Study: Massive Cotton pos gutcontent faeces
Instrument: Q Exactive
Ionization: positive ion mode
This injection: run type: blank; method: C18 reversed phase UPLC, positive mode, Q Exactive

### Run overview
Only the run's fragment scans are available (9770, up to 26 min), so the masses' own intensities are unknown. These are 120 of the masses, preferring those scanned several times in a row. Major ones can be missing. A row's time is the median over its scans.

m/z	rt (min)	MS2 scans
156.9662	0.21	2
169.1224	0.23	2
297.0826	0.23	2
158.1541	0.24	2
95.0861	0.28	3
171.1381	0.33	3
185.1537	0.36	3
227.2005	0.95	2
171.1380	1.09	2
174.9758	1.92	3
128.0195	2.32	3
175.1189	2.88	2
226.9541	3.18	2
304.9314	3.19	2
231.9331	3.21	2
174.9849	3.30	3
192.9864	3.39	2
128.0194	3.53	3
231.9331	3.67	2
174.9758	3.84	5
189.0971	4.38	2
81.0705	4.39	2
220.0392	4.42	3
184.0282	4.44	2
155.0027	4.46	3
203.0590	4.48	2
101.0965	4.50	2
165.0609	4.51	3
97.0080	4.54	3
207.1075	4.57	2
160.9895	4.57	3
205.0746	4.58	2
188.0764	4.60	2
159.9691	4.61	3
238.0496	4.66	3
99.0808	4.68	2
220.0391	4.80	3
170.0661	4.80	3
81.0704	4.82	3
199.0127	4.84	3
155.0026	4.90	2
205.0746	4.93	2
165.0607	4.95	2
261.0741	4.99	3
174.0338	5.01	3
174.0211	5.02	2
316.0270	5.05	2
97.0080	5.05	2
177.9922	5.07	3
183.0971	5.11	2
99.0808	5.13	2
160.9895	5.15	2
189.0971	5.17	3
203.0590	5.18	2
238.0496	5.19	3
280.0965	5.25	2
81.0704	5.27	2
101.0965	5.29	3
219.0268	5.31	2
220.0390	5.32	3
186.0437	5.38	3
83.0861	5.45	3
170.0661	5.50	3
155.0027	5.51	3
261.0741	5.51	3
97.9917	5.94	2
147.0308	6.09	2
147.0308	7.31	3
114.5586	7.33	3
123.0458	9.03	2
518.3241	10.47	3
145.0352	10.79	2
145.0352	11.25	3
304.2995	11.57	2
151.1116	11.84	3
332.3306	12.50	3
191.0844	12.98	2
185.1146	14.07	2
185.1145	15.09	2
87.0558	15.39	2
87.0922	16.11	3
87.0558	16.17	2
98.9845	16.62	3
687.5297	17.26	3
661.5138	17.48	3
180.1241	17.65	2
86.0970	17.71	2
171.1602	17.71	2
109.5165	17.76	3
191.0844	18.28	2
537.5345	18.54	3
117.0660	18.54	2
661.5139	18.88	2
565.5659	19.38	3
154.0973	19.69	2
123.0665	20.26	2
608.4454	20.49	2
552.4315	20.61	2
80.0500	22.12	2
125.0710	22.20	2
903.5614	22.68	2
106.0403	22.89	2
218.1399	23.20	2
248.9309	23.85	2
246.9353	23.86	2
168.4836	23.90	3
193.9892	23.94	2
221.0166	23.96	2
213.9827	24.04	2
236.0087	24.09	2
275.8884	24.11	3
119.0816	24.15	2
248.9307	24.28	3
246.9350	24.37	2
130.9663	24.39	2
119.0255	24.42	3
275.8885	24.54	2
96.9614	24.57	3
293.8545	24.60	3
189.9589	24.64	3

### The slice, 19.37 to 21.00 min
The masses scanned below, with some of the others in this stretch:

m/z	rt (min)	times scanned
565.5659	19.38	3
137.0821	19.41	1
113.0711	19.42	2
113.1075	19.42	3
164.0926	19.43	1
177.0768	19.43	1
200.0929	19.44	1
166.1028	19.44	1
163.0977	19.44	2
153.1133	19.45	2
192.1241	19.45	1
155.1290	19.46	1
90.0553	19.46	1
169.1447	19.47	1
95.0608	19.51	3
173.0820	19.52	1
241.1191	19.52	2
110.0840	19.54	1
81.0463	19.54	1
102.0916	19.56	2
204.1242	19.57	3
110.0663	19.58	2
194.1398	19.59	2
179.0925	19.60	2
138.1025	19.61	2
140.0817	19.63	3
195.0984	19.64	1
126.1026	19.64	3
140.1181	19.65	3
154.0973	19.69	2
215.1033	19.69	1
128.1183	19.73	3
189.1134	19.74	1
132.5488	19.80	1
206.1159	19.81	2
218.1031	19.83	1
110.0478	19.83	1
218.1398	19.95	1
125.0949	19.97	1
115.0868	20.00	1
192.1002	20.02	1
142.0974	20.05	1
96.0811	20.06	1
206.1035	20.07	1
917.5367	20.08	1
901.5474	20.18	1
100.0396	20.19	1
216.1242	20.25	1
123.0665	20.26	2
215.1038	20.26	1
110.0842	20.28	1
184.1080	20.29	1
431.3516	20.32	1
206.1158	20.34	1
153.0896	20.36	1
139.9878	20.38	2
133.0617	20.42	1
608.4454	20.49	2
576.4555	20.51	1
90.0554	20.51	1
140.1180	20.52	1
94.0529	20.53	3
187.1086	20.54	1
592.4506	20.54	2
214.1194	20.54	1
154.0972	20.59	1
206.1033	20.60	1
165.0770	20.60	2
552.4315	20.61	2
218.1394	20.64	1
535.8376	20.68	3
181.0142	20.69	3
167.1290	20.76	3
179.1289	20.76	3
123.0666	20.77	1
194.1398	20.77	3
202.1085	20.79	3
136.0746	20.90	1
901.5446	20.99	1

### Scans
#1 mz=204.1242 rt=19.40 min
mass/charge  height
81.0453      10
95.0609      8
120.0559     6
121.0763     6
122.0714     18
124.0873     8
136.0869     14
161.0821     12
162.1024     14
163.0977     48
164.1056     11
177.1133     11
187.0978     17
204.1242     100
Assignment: Ion formula C10H14N5+; adduct and structure open.
Annotated peaks: 81.0453 C4H5N2+ | 95.0609 C5H7N2+ | 120.0559 C6H6N3+ | 121.0763 C7H9N2+ | 122.0714 C6H8N3+ | 124.0873 C6H10N3+ | 136.0869 C7H10N3+ | 161.0821 C8H9N4+ | 162.1024 C9H12N3+ | 163.0977 C8H11N4+ | 164.1056 C8H12N4+• | 187.0978 C10H11N4+ | 204.1242 C10H14N5+ precursor

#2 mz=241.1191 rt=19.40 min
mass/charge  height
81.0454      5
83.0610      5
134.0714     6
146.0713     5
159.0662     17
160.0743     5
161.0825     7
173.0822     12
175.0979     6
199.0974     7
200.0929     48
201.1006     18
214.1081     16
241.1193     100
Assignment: Ion formula C12H13N6+; adduct and structure open. Another ion of the same compound would help confirm this.
Annotated peaks: 81.0454 C4H5N2+ | 83.0610 C4H7N2+ | 134.0714 C7H8N3+ | 146.0713 C8H8N3+ | 159.0662 C8H7N4+ | 160.0743 C8H8N4+• | 161.0825 C8H9N4+ | 173.0822 C9H9N4+ | 175.0979 C9H11N4+ | 200.0929 C10H10N5+ | 201.1006 C10H11N5+• | 241.1193 C12H13N6+ precursor

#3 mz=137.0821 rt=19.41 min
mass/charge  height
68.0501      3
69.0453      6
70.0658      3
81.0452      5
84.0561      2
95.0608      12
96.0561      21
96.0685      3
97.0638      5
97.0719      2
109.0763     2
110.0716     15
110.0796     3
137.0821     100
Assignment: Ion formula C6H9N4+; adduct and structure open.
Annotated peaks: 68.0501 C4H6N+ | 69.0453 C3H5N2+ | 70.0658 C4H8N+ | 81.0452 C4H5N2+ | 84.0561 C3H6N3+ | 95.0608 C5H7N2+ | 96.0561 C4H6N3+ | 110.0716 C5H8N3+ | 137.0821 C6H9N4+ precursor

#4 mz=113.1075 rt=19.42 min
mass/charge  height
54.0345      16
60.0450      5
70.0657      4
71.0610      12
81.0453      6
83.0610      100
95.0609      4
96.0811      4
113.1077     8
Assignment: Ion formula C6H13N2+; adduct and structure open. May be an in-source fragment.
Annotated peaks: 54.0345 C3H4N+ | 71.0610 C3H7N2+ | 83.0610 C4H7N2+ | 96.0811 C6H10N+ | 113.1077 C6H13N2+ precursor

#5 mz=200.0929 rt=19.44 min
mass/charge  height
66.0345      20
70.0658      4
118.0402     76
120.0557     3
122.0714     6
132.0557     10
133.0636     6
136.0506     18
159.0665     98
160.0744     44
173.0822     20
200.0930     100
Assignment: Ion formula C10H10N5+; adduct and structure open.
Annotated peaks: 66.0345 C4H4N+ | 118.0402 C6H4N3+ | 122.0714 C6H8N3+ | 132.0557 C7H6N3+ | 159.0665 C8H7N4+ | 160.0744 C8H8N4+• | 173.0822 C9H9N4+ | 200.0930 C10H10N5+ precursor

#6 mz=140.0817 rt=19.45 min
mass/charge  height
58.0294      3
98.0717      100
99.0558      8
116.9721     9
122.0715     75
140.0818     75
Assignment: Ion formula C6H10N3O+; adduct and structure open. Likely class: Organonitrogen compounds.
Annotated peaks: 98.0717 C4H8N3+ | 99.0558 C4H7N2O+ | 122.0715 C6H8N3+ | 140.0818 C6H10N3O+ precursor

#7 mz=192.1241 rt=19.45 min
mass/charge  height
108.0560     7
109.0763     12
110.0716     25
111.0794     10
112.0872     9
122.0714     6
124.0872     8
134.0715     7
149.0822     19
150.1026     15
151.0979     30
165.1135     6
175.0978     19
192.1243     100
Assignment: Ion formula C9H14N5+; adduct and structure open.
Annotated peaks: 108.0560 C5H6N3+ | 109.0763 C6H9N2+ | 110.0716 C5H8N3+ | 112.0872 C5H10N3+ | 122.0714 C6H8N3+ | 124.0872 C6H10N3+ | 134.0715 C7H8N3+ | 149.0822 C7H9N4+ | 150.1026 C8H12N3+ | 151.0979 C7H11N4+ | 165.1135 C8H13N4+ | 175.0978 C9H11N4+ | 192.1243 C9H14N5+ precursor

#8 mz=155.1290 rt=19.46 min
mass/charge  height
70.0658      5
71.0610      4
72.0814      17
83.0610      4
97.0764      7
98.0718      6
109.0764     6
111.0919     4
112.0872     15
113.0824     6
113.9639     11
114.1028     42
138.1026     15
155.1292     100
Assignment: Ion formula C7H15N4+; adduct and structure open.
Annotated peaks: 70.0658 C4H8N+ | 71.0610 C3H7N2+ | 72.0814 C4H10N+ | 83.0610 C4H7N2+ | 97.0764 C5H9N2+ | 98.0718 C4H8N3+ | 109.0764 C6H9N2+ | 111.0919 C6H11N2+ | 112.0872 C5H10N3+ | 113.0824 C4H9N4+ | 114.1028 C5H12N3+ | 138.1026 C7H12N3+ | 155.1292 C7H15N4+ precursor

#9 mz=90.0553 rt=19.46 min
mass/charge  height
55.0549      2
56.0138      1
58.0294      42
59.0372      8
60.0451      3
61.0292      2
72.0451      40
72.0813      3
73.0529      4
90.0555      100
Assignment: Tentative composition C3H8NO2+.
Structure candidates for C3H7NO2 [M+H]+, most likely first: 12% Lactamide, CC(O)C(N)=O | 88% other
Annotated peaks: 58.0294 C2H4NO+ | 60.0451 C2H6NO+ | 61.0292 C2H5O2+ | 72.0451 C3H6NO+ | 90.0555 C3H8NO2+ precursor

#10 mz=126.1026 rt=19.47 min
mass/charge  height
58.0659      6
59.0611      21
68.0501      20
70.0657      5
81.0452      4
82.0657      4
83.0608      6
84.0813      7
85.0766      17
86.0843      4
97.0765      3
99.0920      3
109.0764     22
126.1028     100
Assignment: Ion formula C6H12N3+; adduct and structure open.
Annotated peaks: 58.0659 C3H8N+ | 59.0611 C2H7N2+ | 68.0501 C4H6N+ | 70.0657 C4H8N+ | 81.0452 C4H5N2+ | 82.0657 C5H8N+ | 83.0608 C4H7N2+ | 84.0813 C5H10N+ | 85.0766 C4H9N2+ | 97.0765 C5H9N2+ | 99.0920 C5H11N2+ | 109.0764 C6H9N2+ | 126.1028 C6H12N3+ precursor

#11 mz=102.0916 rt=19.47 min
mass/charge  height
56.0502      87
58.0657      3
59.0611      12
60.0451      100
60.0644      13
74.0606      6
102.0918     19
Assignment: Ion formula C5H12NO+; adduct and structure open.
Annotated peaks: 56.0502 C3H6N+ | 60.0451 C2H6NO+ | 74.0606 C3H8NO+ | 102.0918 C5H12NO+ precursor

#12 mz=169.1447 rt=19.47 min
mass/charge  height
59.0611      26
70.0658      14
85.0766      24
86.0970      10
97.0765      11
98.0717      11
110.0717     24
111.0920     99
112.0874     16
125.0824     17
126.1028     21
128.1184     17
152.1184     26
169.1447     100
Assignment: Ion formula C8H17N4+; adduct and structure open.
Annotated peaks: 59.0611 C2H7N2+ | 70.0658 C4H8N+ | 85.0766 C4H9N2+ | 86.0970 C5H12N+ | 97.0765 C5H9N2+ | 98.0717 C4H8N3+ | 110.0717 C5H8N3+ | 111.0920 C6H11N2+ | 112.0874 C5H10N3+ | 125.0824 C5H9N4+ | 126.1028 C6H12N3+ | 128.1184 C6H14N3+ | 152.1184 C8H14N3+ | 169.1447 C8H17N4+ precursor

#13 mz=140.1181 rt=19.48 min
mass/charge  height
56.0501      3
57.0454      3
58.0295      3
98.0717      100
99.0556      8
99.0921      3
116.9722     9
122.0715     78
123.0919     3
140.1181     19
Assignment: Ion formula C7H14N3+; adduct and structure open.
Annotated peaks: 98.0717 C4H8N3+ | 140.1181 C7H14N3+ precursor

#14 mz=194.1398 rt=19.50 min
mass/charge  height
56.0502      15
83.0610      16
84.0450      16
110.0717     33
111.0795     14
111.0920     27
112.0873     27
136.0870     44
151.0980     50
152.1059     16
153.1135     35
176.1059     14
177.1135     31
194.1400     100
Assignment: Ion formula C9H16N5+; adduct and structure open.
Annotated peaks: 56.0502 C3H6N+ | 83.0610 C4H7N2+ | 110.0717 C5H8N3+ | 111.0920 C6H11N2+ | 112.0873 C5H10N3+ | 136.0870 C7H10N3+ | 151.0980 C7H11N4+ | 152.1059 C7H12N4+• | 153.1135 C7H13N4+ | 176.1059 C9H12N4+• | 194.1400 C9H16N5+ precursor

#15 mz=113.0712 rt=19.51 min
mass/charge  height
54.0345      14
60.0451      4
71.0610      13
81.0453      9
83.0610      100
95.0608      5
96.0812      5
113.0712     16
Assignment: Ion formula C5H9N2O+; adduct and structure open.
Annotated peaks: 54.0345 C3H4N+ | 60.0451 C2H6NO+ | 71.0610 C3H7N2+ | 81.0453 C4H5N2+ | 83.0610 C4H7N2+ | 95.0608 C5H7N2+ | 113.0712 C5H9N2O+ precursor

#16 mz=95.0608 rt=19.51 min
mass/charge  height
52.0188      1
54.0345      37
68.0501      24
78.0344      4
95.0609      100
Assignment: Ion formula C5H7N2+; adduct and structure open.
Annotated peaks: 54.0345 C3H4N+ | 68.0501 C4H6N+ | 78.0344 C5H4N+ | 95.0609 C5H7N2+ precursor

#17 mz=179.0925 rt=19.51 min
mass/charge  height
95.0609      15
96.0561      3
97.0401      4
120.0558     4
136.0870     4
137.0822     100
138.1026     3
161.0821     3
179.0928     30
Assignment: Ion formula C8H11N4O+; adduct and structure open.
Annotated peaks: 95.0609 C5H7N2+ | 137.0822 C6H9N4+ | 179.0928 C8H11N4O+ precursor

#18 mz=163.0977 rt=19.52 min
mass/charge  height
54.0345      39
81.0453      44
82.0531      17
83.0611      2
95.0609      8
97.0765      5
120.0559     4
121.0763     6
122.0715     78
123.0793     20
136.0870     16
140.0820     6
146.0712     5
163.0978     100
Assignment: Ion formula C8H11N4+; adduct and structure open.
Annotated peaks: 54.0345 C3H4N+ | 81.0453 C4H5N2+ | 95.0609 C5H7N2+ | 97.0765 C5H9N2+ | 120.0559 C6H6N3+ | 121.0763 C7H9N2+ | 122.0715 C6H8N3+ | 123.0793 C6H9N3+• | 136.0870 C7H10N3+ | 146.0712 C8H8N3+ | 163.0978 C8H11N4+ precursor

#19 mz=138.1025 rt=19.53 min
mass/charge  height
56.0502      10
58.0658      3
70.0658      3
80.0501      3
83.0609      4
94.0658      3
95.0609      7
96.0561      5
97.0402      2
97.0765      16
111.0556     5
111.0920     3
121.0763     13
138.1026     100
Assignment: Ion formula C7H12N3+; adduct and structure open.
Annotated peaks: 56.0502 C3H6N+ | 58.0658 C3H8N+ | 70.0658 C4H8N+ | 80.0501 C5H6N+ | 83.0609 C4H7N2+ | 94.0658 C6H8N+ | 95.0609 C5H7N2+ | 96.0561 C4H6N3+ | 97.0765 C5H9N2+ | 111.0920 C6H11N2+ | 121.0763 C7H9N2+ | 138.1026 C7H12N3+ precursor

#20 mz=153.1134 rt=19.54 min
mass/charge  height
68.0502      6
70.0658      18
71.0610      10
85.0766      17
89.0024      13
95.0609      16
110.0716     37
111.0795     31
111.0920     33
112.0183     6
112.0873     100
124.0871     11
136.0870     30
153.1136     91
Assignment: Ion formula C7H13N4+; adduct and structure open.
Annotated peaks: 68.0502 C4H6N+ | 70.0658 C4H8N+ | 71.0610 C3H7N2+ | 85.0766 C4H9N2+ | 95.0609 C5H7N2+ | 110.0716 C5H8N3+ | 111.0920 C6H11N2+ | 112.0873 C5H10N3+ | 124.0871 C6H10N3+ | 136.0870 C7H10N3+ | 153.1136 C7H13N4+ precursor

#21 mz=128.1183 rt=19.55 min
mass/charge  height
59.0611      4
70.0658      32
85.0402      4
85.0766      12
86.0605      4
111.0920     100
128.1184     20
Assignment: Ion formula C6H14N3+; adduct and structure open.
Structure candidates for C6H13N3 [M+H]+, most likely first: 12% (2-methyl-1,4,5,6-tetrahydropyrimidin-6-yl)methanamine, CC1=NCCC(CN)N1 | 6% 3-(3-aminopropylamino)propanenitrile, N#CCCNCCCN | 82% other
Annotated peaks: 70.0658 C4H8N+ | 85.0766 C4H9N2+ | 111.0920 C6H11N2+ | 128.1184 C6H14N3+ precursor

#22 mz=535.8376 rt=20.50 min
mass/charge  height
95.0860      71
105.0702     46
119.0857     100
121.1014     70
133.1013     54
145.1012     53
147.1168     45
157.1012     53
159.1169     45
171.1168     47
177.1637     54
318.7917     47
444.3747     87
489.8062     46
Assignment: Likely inorganic or metal-containing ion. This scan alone may not settle the call.

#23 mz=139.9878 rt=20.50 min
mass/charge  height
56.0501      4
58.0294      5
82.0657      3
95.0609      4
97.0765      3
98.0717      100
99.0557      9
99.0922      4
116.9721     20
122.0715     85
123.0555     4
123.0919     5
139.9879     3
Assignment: Unassigned.

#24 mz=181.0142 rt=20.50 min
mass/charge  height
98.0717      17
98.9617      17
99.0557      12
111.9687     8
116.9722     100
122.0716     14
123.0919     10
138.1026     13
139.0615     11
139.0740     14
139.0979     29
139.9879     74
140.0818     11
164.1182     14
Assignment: Likely inorganic or metal-containing ion. This scan alone may not settle the call.

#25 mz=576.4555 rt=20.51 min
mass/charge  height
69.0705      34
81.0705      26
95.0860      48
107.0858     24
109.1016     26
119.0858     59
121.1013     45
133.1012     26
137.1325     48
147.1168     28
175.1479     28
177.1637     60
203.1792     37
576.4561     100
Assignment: Formula candidates: C42H58N+ 0.51. Under C42H58N+: assigned product ions: 203.1792 C15H23+, 177.1637 C13H21+, 175.1479 C13H19+, 147.1168 C11H15+, 137.1325 C10H17+, 133.1012 C10H13+, 121.1013 C9H13+, 119.0858 C9H11+, 109.1016 C8H13+, 107.0858 C8H11+, 95.0860 C7H11+, 81.0705 C6H9+, 69.0705 C5H9+.

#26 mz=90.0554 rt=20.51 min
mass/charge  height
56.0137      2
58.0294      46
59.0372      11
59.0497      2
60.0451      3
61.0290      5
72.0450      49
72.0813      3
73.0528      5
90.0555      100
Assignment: C3H8NO2+; most likely C3H7NO2 as [M+H]+. No structure assigned.
Structure candidates for C3H7NO2 [M+H]+, most likely first: 22% Alanine, CC(N)C(=O)O | 3% methoxyacetamide, COCC(N)=O | 3% 2-aminocyclopropane-1,1-diol, NC1CC1(O)O | 72% other
Annotated peaks: 58.0294 C2H4NO+ | 60.0451 C2H6NO+ | 61.0290 C2H5O2+ | 72.0450 C3H6NO+ | 90.0555 C3H8NO2+ precursor

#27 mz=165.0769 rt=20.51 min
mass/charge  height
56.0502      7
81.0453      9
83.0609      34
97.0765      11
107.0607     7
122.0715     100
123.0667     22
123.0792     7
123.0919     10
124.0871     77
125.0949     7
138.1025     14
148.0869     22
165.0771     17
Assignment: C7H9N4O+; most likely C7H8N4O as [M+H]+. No structure assigned.
Annotated peaks: 56.0502 C3H6N+ | 81.0453 C4H5N2+ | 83.0609 C4H7N2+ | 97.0765 C5H9N2+ | 107.0607 C6H7N2+ | 122.0715 C6H8N3+ | 123.0667 C5H7N4+ | 165.0771 C7H9N4O+ precursor

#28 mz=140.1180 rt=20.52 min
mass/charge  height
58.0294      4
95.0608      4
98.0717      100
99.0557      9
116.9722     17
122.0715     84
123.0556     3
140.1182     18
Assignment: Ion formula C7H14N3+; adduct and structure open.

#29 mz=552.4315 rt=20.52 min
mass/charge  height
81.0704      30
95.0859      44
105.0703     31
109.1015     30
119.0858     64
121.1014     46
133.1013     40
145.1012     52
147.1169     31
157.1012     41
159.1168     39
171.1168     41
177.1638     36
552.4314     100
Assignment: Fragments with one fitting formula: 171.1168 C13H15+, 159.1168 C12H15+, 157.1012 C12H13+, 147.1169 C11H15+, 145.1012 C11H13+, 133.1013 C10H13+, 121.1014 C9H13+, 119.0858 C9H11+, 109.1015 C8H13+, 105.0703 C8H9+, 95.0859 C7H11+, 81.0704 C6H9+.

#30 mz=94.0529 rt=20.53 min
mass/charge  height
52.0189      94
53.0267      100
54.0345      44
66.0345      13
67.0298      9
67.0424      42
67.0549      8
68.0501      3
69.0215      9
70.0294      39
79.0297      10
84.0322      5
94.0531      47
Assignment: Precursor loses HCN to 67.0424. Fragments with one fitting formula: 79.0297 C4H3N2+, 67.0298 C3H3N2+, 66.0345 C4H4N+, 54.0345 C3H4N+, 52.0189 C3H2N+.

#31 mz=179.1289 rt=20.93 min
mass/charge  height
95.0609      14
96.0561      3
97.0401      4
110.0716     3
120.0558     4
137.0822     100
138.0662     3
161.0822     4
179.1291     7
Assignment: Ion formula C9H15N4+; adduct and structure open.
Annotated peaks: 95.0609 C5H7N2+ | 137.0822 C6H9N4+ | 179.1291 C9H15N4+ precursor

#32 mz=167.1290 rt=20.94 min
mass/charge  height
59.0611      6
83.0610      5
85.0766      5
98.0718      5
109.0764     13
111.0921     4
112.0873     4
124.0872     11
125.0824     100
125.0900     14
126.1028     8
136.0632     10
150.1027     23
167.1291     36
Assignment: Ion formula C8H15N4+; adduct and structure open.
Annotated peaks: 59.0611 C2H7N2+ | 83.0610 C4H7N2+ | 85.0766 C4H9N2+ | 98.0718 C4H8N3+ | 109.0764 C6H9N2+ | 111.0921 C6H11N2+ | 112.0873 C5H10N3+ | 124.0872 C6H10N3+ | 125.0824 C5H9N4+ | 126.1028 C6H12N3+ | 150.1027 C8H12N3+ | 167.1291 C8H15N4+ precursor

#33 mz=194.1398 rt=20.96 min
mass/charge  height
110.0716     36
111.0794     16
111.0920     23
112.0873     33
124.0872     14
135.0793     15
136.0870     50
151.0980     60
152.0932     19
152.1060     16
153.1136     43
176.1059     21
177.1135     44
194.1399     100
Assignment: Ion formula C9H16N5+; adduct and structure open.
Annotated peaks: 110.0716 C5H8N3+ | 111.0920 C6H11N2+ | 112.0873 C5H10N3+ | 124.0872 C6H10N3+ | 135.0793 C7H9N3+• | 136.0870 C7H10N3+ | 151.0980 C7H11N4+ | 152.0932 C6H10N5+ | 152.1060 C7H12N4+• | 153.1136 C7H13N4+ | 176.1059 C9H12N4+• | 194.1399 C9H16N5+ precursor

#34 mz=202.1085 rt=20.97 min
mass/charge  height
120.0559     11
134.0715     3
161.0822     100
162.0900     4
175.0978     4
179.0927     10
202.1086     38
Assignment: Ion formula C10H12N5+; adduct and structure open.
Annotated peaks: 120.0559 C6H6N3+ | 161.0822 C8H9N4+ | 175.0978 C9H11N4+ | 202.1086 C10H12N5+ precursor

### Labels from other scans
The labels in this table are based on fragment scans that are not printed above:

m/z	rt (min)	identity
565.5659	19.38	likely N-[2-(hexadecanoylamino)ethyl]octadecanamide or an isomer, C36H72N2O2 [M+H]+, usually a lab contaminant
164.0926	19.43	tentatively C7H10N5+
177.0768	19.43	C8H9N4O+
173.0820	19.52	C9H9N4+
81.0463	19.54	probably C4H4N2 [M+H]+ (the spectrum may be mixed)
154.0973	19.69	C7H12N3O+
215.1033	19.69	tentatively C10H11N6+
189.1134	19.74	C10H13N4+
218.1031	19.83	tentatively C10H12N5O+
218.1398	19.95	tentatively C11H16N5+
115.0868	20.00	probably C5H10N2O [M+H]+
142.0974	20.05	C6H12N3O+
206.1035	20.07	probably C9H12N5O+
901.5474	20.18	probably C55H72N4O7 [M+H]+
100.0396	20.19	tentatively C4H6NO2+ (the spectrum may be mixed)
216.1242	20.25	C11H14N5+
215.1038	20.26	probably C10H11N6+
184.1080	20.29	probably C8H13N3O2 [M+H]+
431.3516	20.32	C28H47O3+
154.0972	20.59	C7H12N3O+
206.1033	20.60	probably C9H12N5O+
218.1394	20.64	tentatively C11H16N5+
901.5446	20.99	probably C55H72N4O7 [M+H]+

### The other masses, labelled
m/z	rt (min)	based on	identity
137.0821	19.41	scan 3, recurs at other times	C6H9N4+ (perhaps background, or a peak's tail)
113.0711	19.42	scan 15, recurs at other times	C5H9N2O+ (perhaps background, or a peak's tail)
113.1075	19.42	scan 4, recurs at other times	C6H13N2+ (perhaps background, or a peak's tail)
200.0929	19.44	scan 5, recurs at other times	C10H10N5+ (perhaps background, or a peak's tail)
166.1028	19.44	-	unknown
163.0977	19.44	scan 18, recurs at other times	C8H11N4+ (perhaps background, or a peak's tail)
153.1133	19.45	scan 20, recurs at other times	C7H13N4+ (perhaps background, or a peak's tail)
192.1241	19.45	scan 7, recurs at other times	C9H14N5+ (perhaps background, or a peak's tail)
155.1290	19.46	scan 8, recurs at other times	C7H15N4+ (perhaps background, or a peak's tail)
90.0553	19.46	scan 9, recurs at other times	tentatively C3H8NO2+ (perhaps background, or a peak's tail)
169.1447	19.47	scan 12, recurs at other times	C8H17N4+ (perhaps background, or a peak's tail)
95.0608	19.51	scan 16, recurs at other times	C5H7N2+ (perhaps background, or a peak's tail)
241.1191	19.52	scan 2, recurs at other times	probably C12H13N6+ (perhaps background, or a peak's tail)
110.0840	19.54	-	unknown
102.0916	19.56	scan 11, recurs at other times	C5H12NO+ (perhaps background, or a peak's tail)
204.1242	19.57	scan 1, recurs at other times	C10H14N5+ (perhaps background, or a peak's tail)
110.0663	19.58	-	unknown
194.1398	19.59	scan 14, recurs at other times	C9H16N5+ (perhaps background, or a peak's tail)
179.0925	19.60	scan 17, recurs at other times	C8H11N4O+ (perhaps background, or a peak's tail)
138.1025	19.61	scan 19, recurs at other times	C7H12N3+ (perhaps background, or a peak's tail)
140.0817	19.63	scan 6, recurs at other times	C6H10N3O+ (perhaps background, or a peak's tail)
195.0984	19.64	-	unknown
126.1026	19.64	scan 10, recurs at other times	C6H12N3+ (perhaps background, or a peak's tail)
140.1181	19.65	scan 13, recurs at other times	C7H14N3+ (perhaps background, or a peak's tail)
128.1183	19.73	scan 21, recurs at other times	C6H14N3+ (perhaps background, or a peak's tail)
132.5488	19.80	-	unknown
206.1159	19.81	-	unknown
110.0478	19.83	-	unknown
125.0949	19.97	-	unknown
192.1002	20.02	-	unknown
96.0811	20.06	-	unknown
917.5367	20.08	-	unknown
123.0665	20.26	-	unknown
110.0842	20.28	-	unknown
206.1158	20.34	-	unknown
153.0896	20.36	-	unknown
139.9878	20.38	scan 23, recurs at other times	unknown (perhaps background, or a peak's tail)
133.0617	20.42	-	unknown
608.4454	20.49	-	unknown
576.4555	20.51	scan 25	unknown
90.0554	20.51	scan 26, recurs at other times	probably C3H7NO2 [M+H]+ (perhaps background, or a peak's tail)
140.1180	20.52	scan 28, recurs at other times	probably C7H14N3+ (perhaps background, or a peak's tail)
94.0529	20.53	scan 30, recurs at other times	unknown (perhaps background, or a peak's tail)
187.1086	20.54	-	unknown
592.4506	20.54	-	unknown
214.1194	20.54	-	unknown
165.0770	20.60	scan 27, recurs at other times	probably C7H8N4O [M+H]+ (perhaps background, or a peak's tail)
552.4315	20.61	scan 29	unknown
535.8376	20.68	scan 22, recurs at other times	probably an inorganic or metal-containing ion (perhaps background, or a peak's tail)
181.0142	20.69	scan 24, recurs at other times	probably an inorganic or metal-containing ion (perhaps background, or a peak's tail)
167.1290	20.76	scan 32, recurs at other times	C8H15N4+ (perhaps background, or a peak's tail)
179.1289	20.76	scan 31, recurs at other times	C9H15N4+ (perhaps background, or a peak's tail)
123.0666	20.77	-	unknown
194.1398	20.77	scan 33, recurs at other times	C9H16N5+ (perhaps background, or a peak's tail)
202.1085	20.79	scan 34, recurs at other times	C10H12N5+ (perhaps background, or a peak's tail)
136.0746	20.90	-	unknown